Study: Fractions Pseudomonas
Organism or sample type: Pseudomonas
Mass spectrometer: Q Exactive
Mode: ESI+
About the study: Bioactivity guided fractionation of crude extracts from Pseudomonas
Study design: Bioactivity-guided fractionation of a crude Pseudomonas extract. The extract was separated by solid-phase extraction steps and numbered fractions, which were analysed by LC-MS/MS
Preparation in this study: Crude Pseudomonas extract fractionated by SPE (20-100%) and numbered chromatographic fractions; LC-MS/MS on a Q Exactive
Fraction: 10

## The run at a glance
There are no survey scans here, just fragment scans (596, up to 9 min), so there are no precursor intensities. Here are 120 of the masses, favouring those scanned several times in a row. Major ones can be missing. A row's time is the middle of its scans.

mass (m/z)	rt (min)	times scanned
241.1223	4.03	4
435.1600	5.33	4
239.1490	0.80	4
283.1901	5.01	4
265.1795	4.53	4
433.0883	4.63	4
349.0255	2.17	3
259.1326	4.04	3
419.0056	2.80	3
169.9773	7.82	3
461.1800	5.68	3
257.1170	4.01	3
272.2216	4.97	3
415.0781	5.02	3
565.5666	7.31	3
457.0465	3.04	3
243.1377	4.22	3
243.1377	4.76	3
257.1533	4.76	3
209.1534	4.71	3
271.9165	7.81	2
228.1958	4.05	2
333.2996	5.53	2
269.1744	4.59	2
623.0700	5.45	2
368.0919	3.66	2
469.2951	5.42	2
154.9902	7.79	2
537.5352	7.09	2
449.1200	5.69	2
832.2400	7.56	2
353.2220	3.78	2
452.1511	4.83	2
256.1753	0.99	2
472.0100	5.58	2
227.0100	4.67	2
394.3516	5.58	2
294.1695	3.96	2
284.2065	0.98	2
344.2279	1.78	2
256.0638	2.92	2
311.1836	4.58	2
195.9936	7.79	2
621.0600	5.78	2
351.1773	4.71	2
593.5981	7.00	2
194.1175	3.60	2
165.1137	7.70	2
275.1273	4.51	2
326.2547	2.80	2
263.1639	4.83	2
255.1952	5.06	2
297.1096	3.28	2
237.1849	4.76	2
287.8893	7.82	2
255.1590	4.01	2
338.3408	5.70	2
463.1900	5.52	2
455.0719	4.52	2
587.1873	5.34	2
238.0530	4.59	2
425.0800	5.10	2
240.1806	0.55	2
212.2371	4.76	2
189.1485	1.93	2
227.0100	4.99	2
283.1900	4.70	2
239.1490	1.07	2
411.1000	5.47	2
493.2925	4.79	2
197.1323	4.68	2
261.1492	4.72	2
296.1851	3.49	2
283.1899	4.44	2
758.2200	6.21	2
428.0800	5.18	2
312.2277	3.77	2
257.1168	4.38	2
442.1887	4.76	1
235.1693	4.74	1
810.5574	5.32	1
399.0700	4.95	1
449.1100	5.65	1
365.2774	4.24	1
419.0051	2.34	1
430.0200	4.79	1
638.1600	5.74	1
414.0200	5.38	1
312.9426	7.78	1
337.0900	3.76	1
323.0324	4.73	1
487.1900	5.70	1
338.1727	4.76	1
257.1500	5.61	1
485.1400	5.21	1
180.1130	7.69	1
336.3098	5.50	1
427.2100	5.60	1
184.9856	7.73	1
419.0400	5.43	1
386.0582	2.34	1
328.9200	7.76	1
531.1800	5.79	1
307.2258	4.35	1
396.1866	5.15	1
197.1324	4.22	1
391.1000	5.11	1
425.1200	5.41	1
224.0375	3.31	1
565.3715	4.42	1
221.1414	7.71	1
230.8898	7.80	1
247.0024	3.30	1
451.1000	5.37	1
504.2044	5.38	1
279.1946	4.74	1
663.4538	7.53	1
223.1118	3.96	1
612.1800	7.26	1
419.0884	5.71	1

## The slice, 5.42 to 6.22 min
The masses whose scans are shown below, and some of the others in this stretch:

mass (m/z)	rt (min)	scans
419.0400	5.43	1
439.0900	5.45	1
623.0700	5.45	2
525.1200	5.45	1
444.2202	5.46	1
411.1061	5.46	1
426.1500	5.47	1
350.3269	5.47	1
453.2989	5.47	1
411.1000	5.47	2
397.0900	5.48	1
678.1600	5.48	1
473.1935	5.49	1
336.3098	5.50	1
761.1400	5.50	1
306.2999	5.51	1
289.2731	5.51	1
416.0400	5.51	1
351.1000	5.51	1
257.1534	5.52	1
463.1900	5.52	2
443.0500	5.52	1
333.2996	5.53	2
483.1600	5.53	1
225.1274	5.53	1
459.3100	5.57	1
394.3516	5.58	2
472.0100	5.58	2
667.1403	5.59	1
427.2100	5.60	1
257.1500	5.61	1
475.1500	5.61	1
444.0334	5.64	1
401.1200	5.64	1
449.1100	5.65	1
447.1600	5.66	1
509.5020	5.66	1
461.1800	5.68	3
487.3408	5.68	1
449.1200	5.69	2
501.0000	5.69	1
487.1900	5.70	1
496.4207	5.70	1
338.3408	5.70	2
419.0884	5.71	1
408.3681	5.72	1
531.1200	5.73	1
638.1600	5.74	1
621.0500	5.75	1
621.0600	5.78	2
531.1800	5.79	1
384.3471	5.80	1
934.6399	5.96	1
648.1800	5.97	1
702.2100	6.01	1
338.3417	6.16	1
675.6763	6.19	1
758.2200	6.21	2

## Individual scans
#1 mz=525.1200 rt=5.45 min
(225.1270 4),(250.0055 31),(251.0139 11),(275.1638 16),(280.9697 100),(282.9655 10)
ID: Ranked ion formulas (unconfirmed): C19H29N2O11S2+, score 0.12.

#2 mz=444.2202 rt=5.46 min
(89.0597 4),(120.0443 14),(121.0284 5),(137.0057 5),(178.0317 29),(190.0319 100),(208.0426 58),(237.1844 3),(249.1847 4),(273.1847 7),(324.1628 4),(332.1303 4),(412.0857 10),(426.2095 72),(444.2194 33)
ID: Ion C25H34NO4S+, likely [M+H]+ of C25H33NO4S; structure open.
Peak assignments: m/z 120.0443 C7H6NO+; m/z 121.0284 C7H5O2+; m/z 137.0057 C7H5OS+; m/z 178.0317 C9H8NOS+; m/z 190.0319 C10H8NOS+; m/z 208.0426 C10H10NO2S+; m/z 273.1847 C18H25O2+ (C7H9NO2S lost); m/z 324.1628 C17H26NO3S+ (C8H8O lost); m/z 426.2095 C25H32NO3S+ (H2O lost); m/z 444.2194 precursor

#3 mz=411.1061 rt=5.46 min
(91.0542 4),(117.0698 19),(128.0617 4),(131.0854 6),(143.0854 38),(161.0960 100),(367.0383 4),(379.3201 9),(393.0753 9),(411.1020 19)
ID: Ranked ion formulas (unconfirmed): C20H19ClF3N2O2+, score 0.22. Low-mass fragments fit 143.0854 C11H11+, 131.0854 C10H11+, 117.0698 C9H9+.

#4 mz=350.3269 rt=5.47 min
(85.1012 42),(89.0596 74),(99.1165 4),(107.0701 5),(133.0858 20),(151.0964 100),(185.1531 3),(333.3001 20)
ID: Tentatively 2-[2-(2-tridecoxyethoxy)ethoxy]ethanol, CCCCCCCCCCCCCOCCOCCOCCO or a related isomer (C19H40O4, [M+NH4]+). Likely class: Organooxygen compounds.
Peak assignments: m/z 85.1012 C6H13+; m/z 107.0701 C4H11O3+; m/z 151.0964 C6H15O4+ (C13H29N lost); m/z 333.3001 C19H41O4+ (NH3 lost)

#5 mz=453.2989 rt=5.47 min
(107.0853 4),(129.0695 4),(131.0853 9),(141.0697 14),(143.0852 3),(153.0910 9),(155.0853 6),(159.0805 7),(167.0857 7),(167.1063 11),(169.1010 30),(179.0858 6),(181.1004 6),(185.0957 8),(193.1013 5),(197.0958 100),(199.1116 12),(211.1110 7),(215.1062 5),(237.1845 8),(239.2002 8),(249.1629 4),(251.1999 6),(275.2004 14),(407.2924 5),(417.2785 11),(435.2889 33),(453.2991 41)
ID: Best ion formula, uncertain: C29H41O4+.
Peak assignments: m/z 131.0853 C10H11+; m/z 141.0697 C11H9+; m/z 153.0910 C9H13O2+; m/z 155.0853 C12H11+; m/z 159.0805 C11H11O+; m/z 167.0857 C13H11+; m/z 167.1063 C10H15O2+; m/z 169.1010 C13H13+; m/z 179.0858 C14H11+; m/z 181.1004 C14H13+; m/z 185.0957 C13H13O+; m/z 193.1013 C15H13+; m/z 197.0958 C14H13O+; m/z 199.1116 C14H15O+; m/z 211.1110 C15H15O+; m/z 215.1062 C14H15O2+; m/z 237.1845 C15H25O2+; m/z 239.2002 C15H27O2+; m/z 249.1629 C19H21+; m/z 251.1999 C16H27O2+; m/z 275.2004 C18H27O2+ (C11H14O2 lost); m/z 407.2924 C28H39O2+ (CH2O2 lost); m/z 417.2785 C29H37O2+ (2 H2O lost); m/z 435.2889 C29H39O3+ (H2O lost); m/z 453.2991 precursor

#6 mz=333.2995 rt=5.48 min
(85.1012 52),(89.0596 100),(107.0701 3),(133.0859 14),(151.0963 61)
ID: Comes out with scan 4, and together they fit one molecule, C19H40O4, as [M+NH4]+ there and [M+H]+ here. So this ion is probably C19H41O4+.
Peak assignments: m/z 85.1012 C6H13+; m/z 151.0963 C6H15O4+ (C13H26 lost)

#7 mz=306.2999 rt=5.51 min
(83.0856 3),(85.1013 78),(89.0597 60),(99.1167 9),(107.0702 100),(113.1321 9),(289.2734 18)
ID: Ion C17H40NO3+, likely [M+NH4]+ of C17H36O3; structure open. Likely class: Organooxygen compounds.
Candidates for C17H36O3 [M+NH4]+, with the chance of each: 0.16 2-(2-tridecoxyethoxy)ethanol, CCCCCCCCCCCCCOCCOCCO; 0.08 2-[2-(11-methyldodecoxy)ethoxy]ethanol, CC(C)CCCCCCCCCCOCCOCCO; 0.03 CCC(C)CCCCCCCCCOCCOCCO (in silico); 0.73 none of these
Peak assignments: m/z 85.1013 C6H13+; m/z 99.1167 C7H15+; m/z 107.0702 C4H11O3+ (C13H29N lost); m/z 113.1321 C8H17+; m/z 289.2734 C17H37O3+ (NH3 lost)

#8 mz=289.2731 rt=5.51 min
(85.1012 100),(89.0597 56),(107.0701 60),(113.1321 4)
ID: Comes out with scan 7, and the two masses fit one molecule, C17H36O3, as [M+NH4]+ there and [M+H]+ here. So this ion is probably C17H37O3+.
Peak assignments: m/z 85.1012 C6H13+; m/z 107.0701 C4H11O3+ (C13H26 lost)

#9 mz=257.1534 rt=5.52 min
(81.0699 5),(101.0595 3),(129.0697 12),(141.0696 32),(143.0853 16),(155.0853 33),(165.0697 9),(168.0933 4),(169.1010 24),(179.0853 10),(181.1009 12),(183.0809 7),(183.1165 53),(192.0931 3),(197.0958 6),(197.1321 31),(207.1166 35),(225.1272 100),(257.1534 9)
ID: Composition C17H21O2+; not identified further.
Peak assignments: m/z 81.0699 C6H9+ (C11H12O2 lost); m/z 129.0697 C10H9+ (C7H12O2 lost); m/z 141.0696 C11H9+ (C6H12O2 lost); m/z 143.0853 C11H11+ (C6H10O2 lost); m/z 155.0853 C12H11+ (C5H10O2 lost); m/z 169.1010 C13H13+ (C4H8O2 lost); m/z 179.0853 C14H11+; m/z 181.1009 C14H13+ (C3H8O2 lost); m/z 183.0809 C13H11O+ (C4H10O lost); m/z 183.1165 C14H15+ (C3H6O2 lost); m/z 197.0958 C14H13O+ (C3H8O lost); m/z 197.1321 C15H17+ (C2H4O2 lost); m/z 207.1166 C16H15+; m/z 225.1272 C16H17O+ (CH4O lost); m/z 257.1534 precursor

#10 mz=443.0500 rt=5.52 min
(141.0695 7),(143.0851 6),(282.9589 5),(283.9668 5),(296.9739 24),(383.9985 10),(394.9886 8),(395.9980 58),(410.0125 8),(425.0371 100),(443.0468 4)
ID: Low-mass fragments fit 143.0851 C11H11+, 141.0695 C11H9+.

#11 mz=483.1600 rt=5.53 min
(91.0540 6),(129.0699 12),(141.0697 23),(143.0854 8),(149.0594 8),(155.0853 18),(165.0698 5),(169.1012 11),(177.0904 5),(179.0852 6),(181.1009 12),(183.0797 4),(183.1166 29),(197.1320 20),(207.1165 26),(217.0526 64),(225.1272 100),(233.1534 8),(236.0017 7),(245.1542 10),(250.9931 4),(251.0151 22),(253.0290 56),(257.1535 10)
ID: Ranked ion formulas (unconfirmed): C21H27N2O11+, score 0.42. Low-mass fragments fit 169.1012 C13H13+, 155.0853 C12H11+, 143.0854 C11H11+, 141.0697 C11H9+, 129.0699 C10H9+, 91.0540 C7H7+.

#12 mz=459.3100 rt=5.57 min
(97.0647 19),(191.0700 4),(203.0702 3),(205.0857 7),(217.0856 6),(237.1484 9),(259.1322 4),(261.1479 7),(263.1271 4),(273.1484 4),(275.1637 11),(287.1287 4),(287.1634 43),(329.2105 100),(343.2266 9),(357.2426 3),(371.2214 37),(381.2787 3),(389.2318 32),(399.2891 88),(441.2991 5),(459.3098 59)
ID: Best ion formula, uncertain: C28H43O5+.
Peak assignments: m/z 97.0647 C6H9O+; m/z 205.0857 C12H13O3+; m/z 217.0856 C13H13O3+; m/z 237.1484 C14H21O3+; m/z 259.1322 C16H19O3+; m/z 261.1479 C16H21O3+ (C12H22O2 lost); m/z 263.1271 C15H19O4+ (C13H24O lost); m/z 273.1484 C17H21O3+ (C11H22O2 lost); m/z 275.1637 C17H23O3+ (C11H20O2 lost); m/z 287.1634 C18H23O3+ (C10H20O2 lost); m/z 329.2105 C21H29O3+ (C7H14O2 lost); m/z 343.2266 C22H31O3+ (C6H12O2 lost); m/z 371.2214 C23H31O4+ (C5H12O lost); m/z 389.2318 C23H33O5+ (C5H10 lost); m/z 399.2891 C26H39O3+ (C2H4O2 lost); m/z 441.2991 C28H41O4+ (H2O lost); m/z 459.3098 precursor

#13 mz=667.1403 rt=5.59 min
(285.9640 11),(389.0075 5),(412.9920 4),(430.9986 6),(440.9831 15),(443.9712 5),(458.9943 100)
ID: Ranked ion formulas (unconfirmed): C29H32O16P+, score 0.50.

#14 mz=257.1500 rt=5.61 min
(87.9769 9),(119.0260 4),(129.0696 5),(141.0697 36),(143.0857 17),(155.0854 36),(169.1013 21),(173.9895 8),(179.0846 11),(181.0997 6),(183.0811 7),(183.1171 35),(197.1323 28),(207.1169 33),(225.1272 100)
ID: Not annotated.

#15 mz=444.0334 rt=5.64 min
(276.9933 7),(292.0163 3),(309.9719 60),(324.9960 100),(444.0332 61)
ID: Unassigned.

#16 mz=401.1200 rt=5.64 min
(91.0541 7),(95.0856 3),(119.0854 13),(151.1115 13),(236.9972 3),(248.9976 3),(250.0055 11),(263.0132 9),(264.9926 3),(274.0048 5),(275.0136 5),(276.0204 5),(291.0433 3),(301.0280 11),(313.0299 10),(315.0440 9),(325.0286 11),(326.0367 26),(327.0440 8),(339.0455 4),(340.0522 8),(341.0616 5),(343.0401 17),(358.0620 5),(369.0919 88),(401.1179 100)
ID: Ranked ion formulas (unconfirmed): C25H18FO4+, score 0.11. Low-mass fragments fit 119.0854 C9H11+, 91.0541 C7H7+.

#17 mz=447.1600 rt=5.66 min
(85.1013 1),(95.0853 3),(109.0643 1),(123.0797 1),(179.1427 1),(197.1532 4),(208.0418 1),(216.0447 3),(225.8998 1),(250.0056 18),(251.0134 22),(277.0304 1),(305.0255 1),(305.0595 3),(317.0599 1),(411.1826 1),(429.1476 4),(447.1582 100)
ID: Ranked ion formulas (unconfirmed): C24H29Cl2N2O2+, score 0.62; C16H28N2NaO11+, score 0.27. The first would be C24H28Cl2N2O2 as [M+H]+. Assuming C24H29Cl2N2O2+: assigned product ions: 429.1476 C24H27Cl2N2O+, 411.1826 C24H28ClN2O2+, 317.0599 C17H15Cl2N2+, 305.0595 C16H15Cl2N2+, 305.0255 C15H11Cl2N2O+, 251.0134 C12H9Cl2N2+, 197.1532 C12H21O2+, 179.1427 C12H19O+, 109.0643 C7H9O+, 95.0853 C7H11+, 85.1013 C6H13+.

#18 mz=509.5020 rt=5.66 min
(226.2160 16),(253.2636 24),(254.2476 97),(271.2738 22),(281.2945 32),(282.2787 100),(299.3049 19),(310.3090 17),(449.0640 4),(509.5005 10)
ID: Ion C32H65N2O2+, likely [M+H]+ of C32H64N2O2; structure open. Likely class: Fatty Acyls.
Candidates for C32H64N2O2 [M+H]+, with the chance of each: 0.50 N-[2-(tetradecanoylamino)ethyl]hexadecanamide, CCCCCCCCCCCCCCCC(=O)NCCNC(=O)CCCCCCCCCCCCC; 0.50 none of these
Peak assignments: m/z 226.2160 C14H28NO+; m/z 253.2636 C16H33N2+; m/z 254.2476 C16H32NO+; m/z 271.2738 C16H35N2O+; m/z 281.2945 C18H37N2+; m/z 282.2787 C18H36NO+; m/z 299.3049 C18H39N2O+; m/z 310.3090 C20H40NO+ (C12H25NO lost); m/z 509.5005 precursor

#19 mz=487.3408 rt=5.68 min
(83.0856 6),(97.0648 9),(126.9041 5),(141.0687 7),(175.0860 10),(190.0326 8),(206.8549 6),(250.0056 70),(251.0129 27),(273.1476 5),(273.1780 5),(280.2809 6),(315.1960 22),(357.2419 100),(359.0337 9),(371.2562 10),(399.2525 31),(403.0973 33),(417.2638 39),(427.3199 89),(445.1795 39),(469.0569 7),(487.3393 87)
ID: Best ion formula, uncertain: C30H47O5+.
Peak assignments: m/z 83.0856 C6H11+; m/z 97.0648 C6H9O+; m/z 273.1476 C17H21O3+; m/z 315.1960 C20H27O3+ (C10H20O2 lost); m/z 357.2419 C23H33O3+ (C7H14O2 lost); m/z 371.2562 C24H35O3+ (C6H12O2 lost); m/z 399.2525 C25H35O4+ (C5H12O lost); m/z 417.2638 C25H37O5+ (C5H10 lost); m/z 427.3199 C28H43O3+ (C2H4O2 lost); m/z 487.3393 precursor

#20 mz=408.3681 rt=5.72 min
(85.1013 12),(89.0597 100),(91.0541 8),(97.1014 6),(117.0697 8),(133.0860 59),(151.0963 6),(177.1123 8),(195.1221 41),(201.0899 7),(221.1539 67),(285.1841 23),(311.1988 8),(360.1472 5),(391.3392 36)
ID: Ion C22H50NO5+, likely [M+NH4]+ of C22H46O5; structure open. Likely class: Organooxygen compounds.
Candidates for C22H46O5 [M+NH4]+, with the chance of each: 0.49 2-[2-[2-(2-tetradecoxyethoxy)ethoxy]ethoxy]ethanol, CCCCCCCCCCCCCCOCCOCCOCCOCCO; 0.03 CCCCCCCCCCC(C)CCOCCOCCOCCOCCO (in silico); 0.48 none of these
Peak assignments: m/z 85.1013 C6H13+; m/z 91.0541 C7H7+; m/z 97.1014 C7H13+; m/z 117.0697 C9H9+; m/z 151.0963 C6H15O4+; m/z 195.1221 C8H19O5+

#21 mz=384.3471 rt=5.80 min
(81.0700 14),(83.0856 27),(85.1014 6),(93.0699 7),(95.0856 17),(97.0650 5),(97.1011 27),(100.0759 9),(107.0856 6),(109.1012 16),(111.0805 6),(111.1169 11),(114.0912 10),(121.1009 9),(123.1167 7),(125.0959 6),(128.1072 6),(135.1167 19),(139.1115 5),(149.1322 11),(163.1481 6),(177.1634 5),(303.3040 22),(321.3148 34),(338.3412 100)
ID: Ion C23H46NO3+, likely [M+H]+ of C23H45NO3; structure open.
Candidates for C23H45NO3 [M+H]+, with the chance of each: 0.14 23-amino-23-oxotricosanoic acid, NC(=O)CCCCCCCCCCCCCCCCCCCCCC(=O)O; 0.86 none of these
Peak assignments: m/z 81.0700 C6H9+; m/z 83.0856 C6H11+; m/z 85.1014 C6H13+; m/z 93.0699 C7H9+; m/z 95.0856 C7H11+; m/z 97.0650 C6H9O+; m/z 97.1011 C7H13+; m/z 100.0759 C5H10NO+; m/z 107.0856 C8H11+; m/z 109.1012 C8H13+; m/z 111.0805 C7H11O+; m/z 111.1169 C8H15+; m/z 114.0912 C6H12NO+; m/z 121.1009 C9H13+; m/z 123.1167 C9H15+; m/z 125.0959 C8H13O+; m/z 128.1072 C7H14NO+; m/z 135.1167 C10H15+; m/z 139.1115 C9H15O+; m/z 149.1322 C11H17+; m/z 163.1481 C12H19+; m/z 177.1634 C13H21+; m/z 303.3040 C22H39+; m/z 321.3148 C22H41O+ (CH5NO2 lost); m/z 338.3412 C22H44NO+ (CH2O2 lost)

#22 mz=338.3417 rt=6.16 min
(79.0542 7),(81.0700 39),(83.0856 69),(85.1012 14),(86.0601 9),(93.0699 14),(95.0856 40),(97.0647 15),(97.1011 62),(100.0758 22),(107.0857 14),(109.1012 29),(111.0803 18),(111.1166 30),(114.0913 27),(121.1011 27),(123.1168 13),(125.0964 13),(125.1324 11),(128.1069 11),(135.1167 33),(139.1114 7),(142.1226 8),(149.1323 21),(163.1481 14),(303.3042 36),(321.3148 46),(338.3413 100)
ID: Composition C22H44NO+; not identified further. Likely class: Fatty Acyls. May be an in-source fragment.
Peak assignments: m/z 79.0542 C6H7+; m/z 81.0700 C6H9+; m/z 83.0856 C6H11+; m/z 85.1012 C6H13+; m/z 86.0601 C4H8NO+; m/z 93.0699 C7H9+; m/z 95.0856 C7H11+; m/z 97.0647 C6H9O+; m/z 97.1011 C7H13+; m/z 100.0758 C5H10NO+; m/z 107.0857 C8H11+; m/z 109.1012 C8H13+; m/z 111.0803 C7H11O+; m/z 111.1166 C8H15+; m/z 114.0913 C6H12NO+; m/z 121.1011 C9H13+; m/z 123.1168 C9H15+; m/z 125.0964 C8H13O+; m/z 125.1324 C9H17+; m/z 128.1069 C7H14NO+; m/z 135.1167 C10H15+; m/z 139.1114 C9H15O+ (C13H29N lost); m/z 142.1226 C8H16NO+ (C14H28 lost); m/z 149.1323 C11H17+; m/z 163.1481 C12H19+; m/z 303.3042 C22H39+ (H2O + NH3 lost); m/z 321.3148 C22H41O+ (NH3 lost); m/z 338.3413 precursor

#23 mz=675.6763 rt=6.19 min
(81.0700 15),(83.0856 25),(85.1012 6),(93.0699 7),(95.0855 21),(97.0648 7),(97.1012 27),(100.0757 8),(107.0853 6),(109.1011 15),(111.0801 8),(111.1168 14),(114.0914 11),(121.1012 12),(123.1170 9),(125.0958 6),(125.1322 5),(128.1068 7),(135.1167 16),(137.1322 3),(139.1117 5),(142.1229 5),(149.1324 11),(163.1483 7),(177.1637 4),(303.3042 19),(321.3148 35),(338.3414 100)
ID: Composition C44H87N2O2+; not identified further. Likely class: Fatty Acyls.
Peak assignments: m/z 81.0700 C6H9+; m/z 83.0856 C6H11+; m/z 85.1012 C6H13+; m/z 93.0699 C7H9+; m/z 95.0855 C7H11+; m/z 97.0648 C6H9O+; m/z 97.1012 C7H13+; m/z 100.0757 C5H10NO+; m/z 107.0853 C8H11+; m/z 109.1011 C8H13+; m/z 111.0801 C7H11O+; m/z 111.1168 C8H15+; m/z 114.0914 C6H12NO+; m/z 121.1012 C9H13+; m/z 123.1170 C9H15+; m/z 125.0958 C8H13O+; m/z 125.1322 C9H17+; m/z 128.1068 C7H14NO+; m/z 135.1167 C10H15+; m/z 139.1117 C9H15O+; m/z 142.1229 C8H16NO+; m/z 149.1324 C11H17+; m/z 163.1483 C12H19+; m/z 177.1637 C13H21+; m/z 303.3042 C22H39+; m/z 321.3148 C22H41O+; m/z 338.3414 C22H44NO+

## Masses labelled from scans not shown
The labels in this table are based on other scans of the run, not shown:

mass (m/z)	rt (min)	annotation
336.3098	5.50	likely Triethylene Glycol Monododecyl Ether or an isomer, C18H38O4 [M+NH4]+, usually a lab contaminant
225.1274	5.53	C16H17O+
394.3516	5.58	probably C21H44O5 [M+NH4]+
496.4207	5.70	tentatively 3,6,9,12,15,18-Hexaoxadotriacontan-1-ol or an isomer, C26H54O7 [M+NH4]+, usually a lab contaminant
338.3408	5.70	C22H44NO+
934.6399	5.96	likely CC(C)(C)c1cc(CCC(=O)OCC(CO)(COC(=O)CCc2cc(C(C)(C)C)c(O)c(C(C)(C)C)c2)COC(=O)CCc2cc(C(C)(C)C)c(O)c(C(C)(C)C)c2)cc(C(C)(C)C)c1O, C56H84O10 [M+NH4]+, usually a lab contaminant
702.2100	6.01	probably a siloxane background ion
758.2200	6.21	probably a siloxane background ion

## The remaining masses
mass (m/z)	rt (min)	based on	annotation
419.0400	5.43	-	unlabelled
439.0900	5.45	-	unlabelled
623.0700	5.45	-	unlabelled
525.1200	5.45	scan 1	unlabelled
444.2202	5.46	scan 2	probably C25H33NO4S [M+H]+
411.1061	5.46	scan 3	unlabelled
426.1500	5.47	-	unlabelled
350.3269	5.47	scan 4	tentatively 2-[2-(2-tridecoxyethoxy)ethoxy]ethanol or an isomer, C19H40O4 [M+NH4]+, usually a lab contaminant
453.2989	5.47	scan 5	tentatively C29H41O4+
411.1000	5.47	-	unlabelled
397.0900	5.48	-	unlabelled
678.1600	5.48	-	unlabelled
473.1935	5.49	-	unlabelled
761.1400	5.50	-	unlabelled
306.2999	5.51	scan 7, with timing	probably [M+NH4]+ of the molecule that gives 289.2731 (C17H36O3)
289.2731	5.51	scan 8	probably C17H36O3 [M+H]+
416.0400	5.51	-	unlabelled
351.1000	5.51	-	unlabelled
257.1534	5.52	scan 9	C17H21O2+
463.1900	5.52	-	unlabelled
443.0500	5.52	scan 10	unlabelled
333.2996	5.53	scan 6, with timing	probably [M+H]+ of the molecule that gives 350.3269 (tentatively 2-[2-(2-tridecoxyethoxy)ethoxy]ethanol or an isomer), usually a lab contaminant
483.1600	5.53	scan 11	unlabelled
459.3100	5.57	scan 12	tentatively C28H43O5+
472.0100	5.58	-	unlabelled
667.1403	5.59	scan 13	unlabelled
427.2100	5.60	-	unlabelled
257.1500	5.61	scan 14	unlabelled
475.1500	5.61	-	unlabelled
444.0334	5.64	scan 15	unlabelled
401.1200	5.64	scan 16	unlabelled
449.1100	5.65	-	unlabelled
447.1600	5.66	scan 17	unlabelled
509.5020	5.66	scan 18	probably C32H64N2O2 [M+H]+
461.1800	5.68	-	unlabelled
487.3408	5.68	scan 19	tentatively C30H47O5+
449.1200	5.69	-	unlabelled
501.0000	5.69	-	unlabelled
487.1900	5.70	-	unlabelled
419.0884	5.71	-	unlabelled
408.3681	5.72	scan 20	probably C22H46O5 [M+NH4]+
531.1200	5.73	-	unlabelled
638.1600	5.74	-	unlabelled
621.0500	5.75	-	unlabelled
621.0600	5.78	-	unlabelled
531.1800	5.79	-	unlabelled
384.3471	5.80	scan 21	probably C23H45NO3 [M+H]+
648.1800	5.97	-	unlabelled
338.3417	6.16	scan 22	C22H44NO+
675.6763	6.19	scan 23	C44H87N2O2+

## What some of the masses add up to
- At 5.47 min, 2 masses probably come from one molecule, tentatively 2-[2-(2-tridecoxyethoxy)ethoxy]ethanol or an isomer (C19H40O4), usually a lab contaminant: 350.3269 [M+NH4]+ and 333.2996 [M+H]+.
- At 5.51 min, 2 masses probably come from one molecule, C17H36O3: 289.2731 [M+H]+ and 306.2999 [M+NH4]+.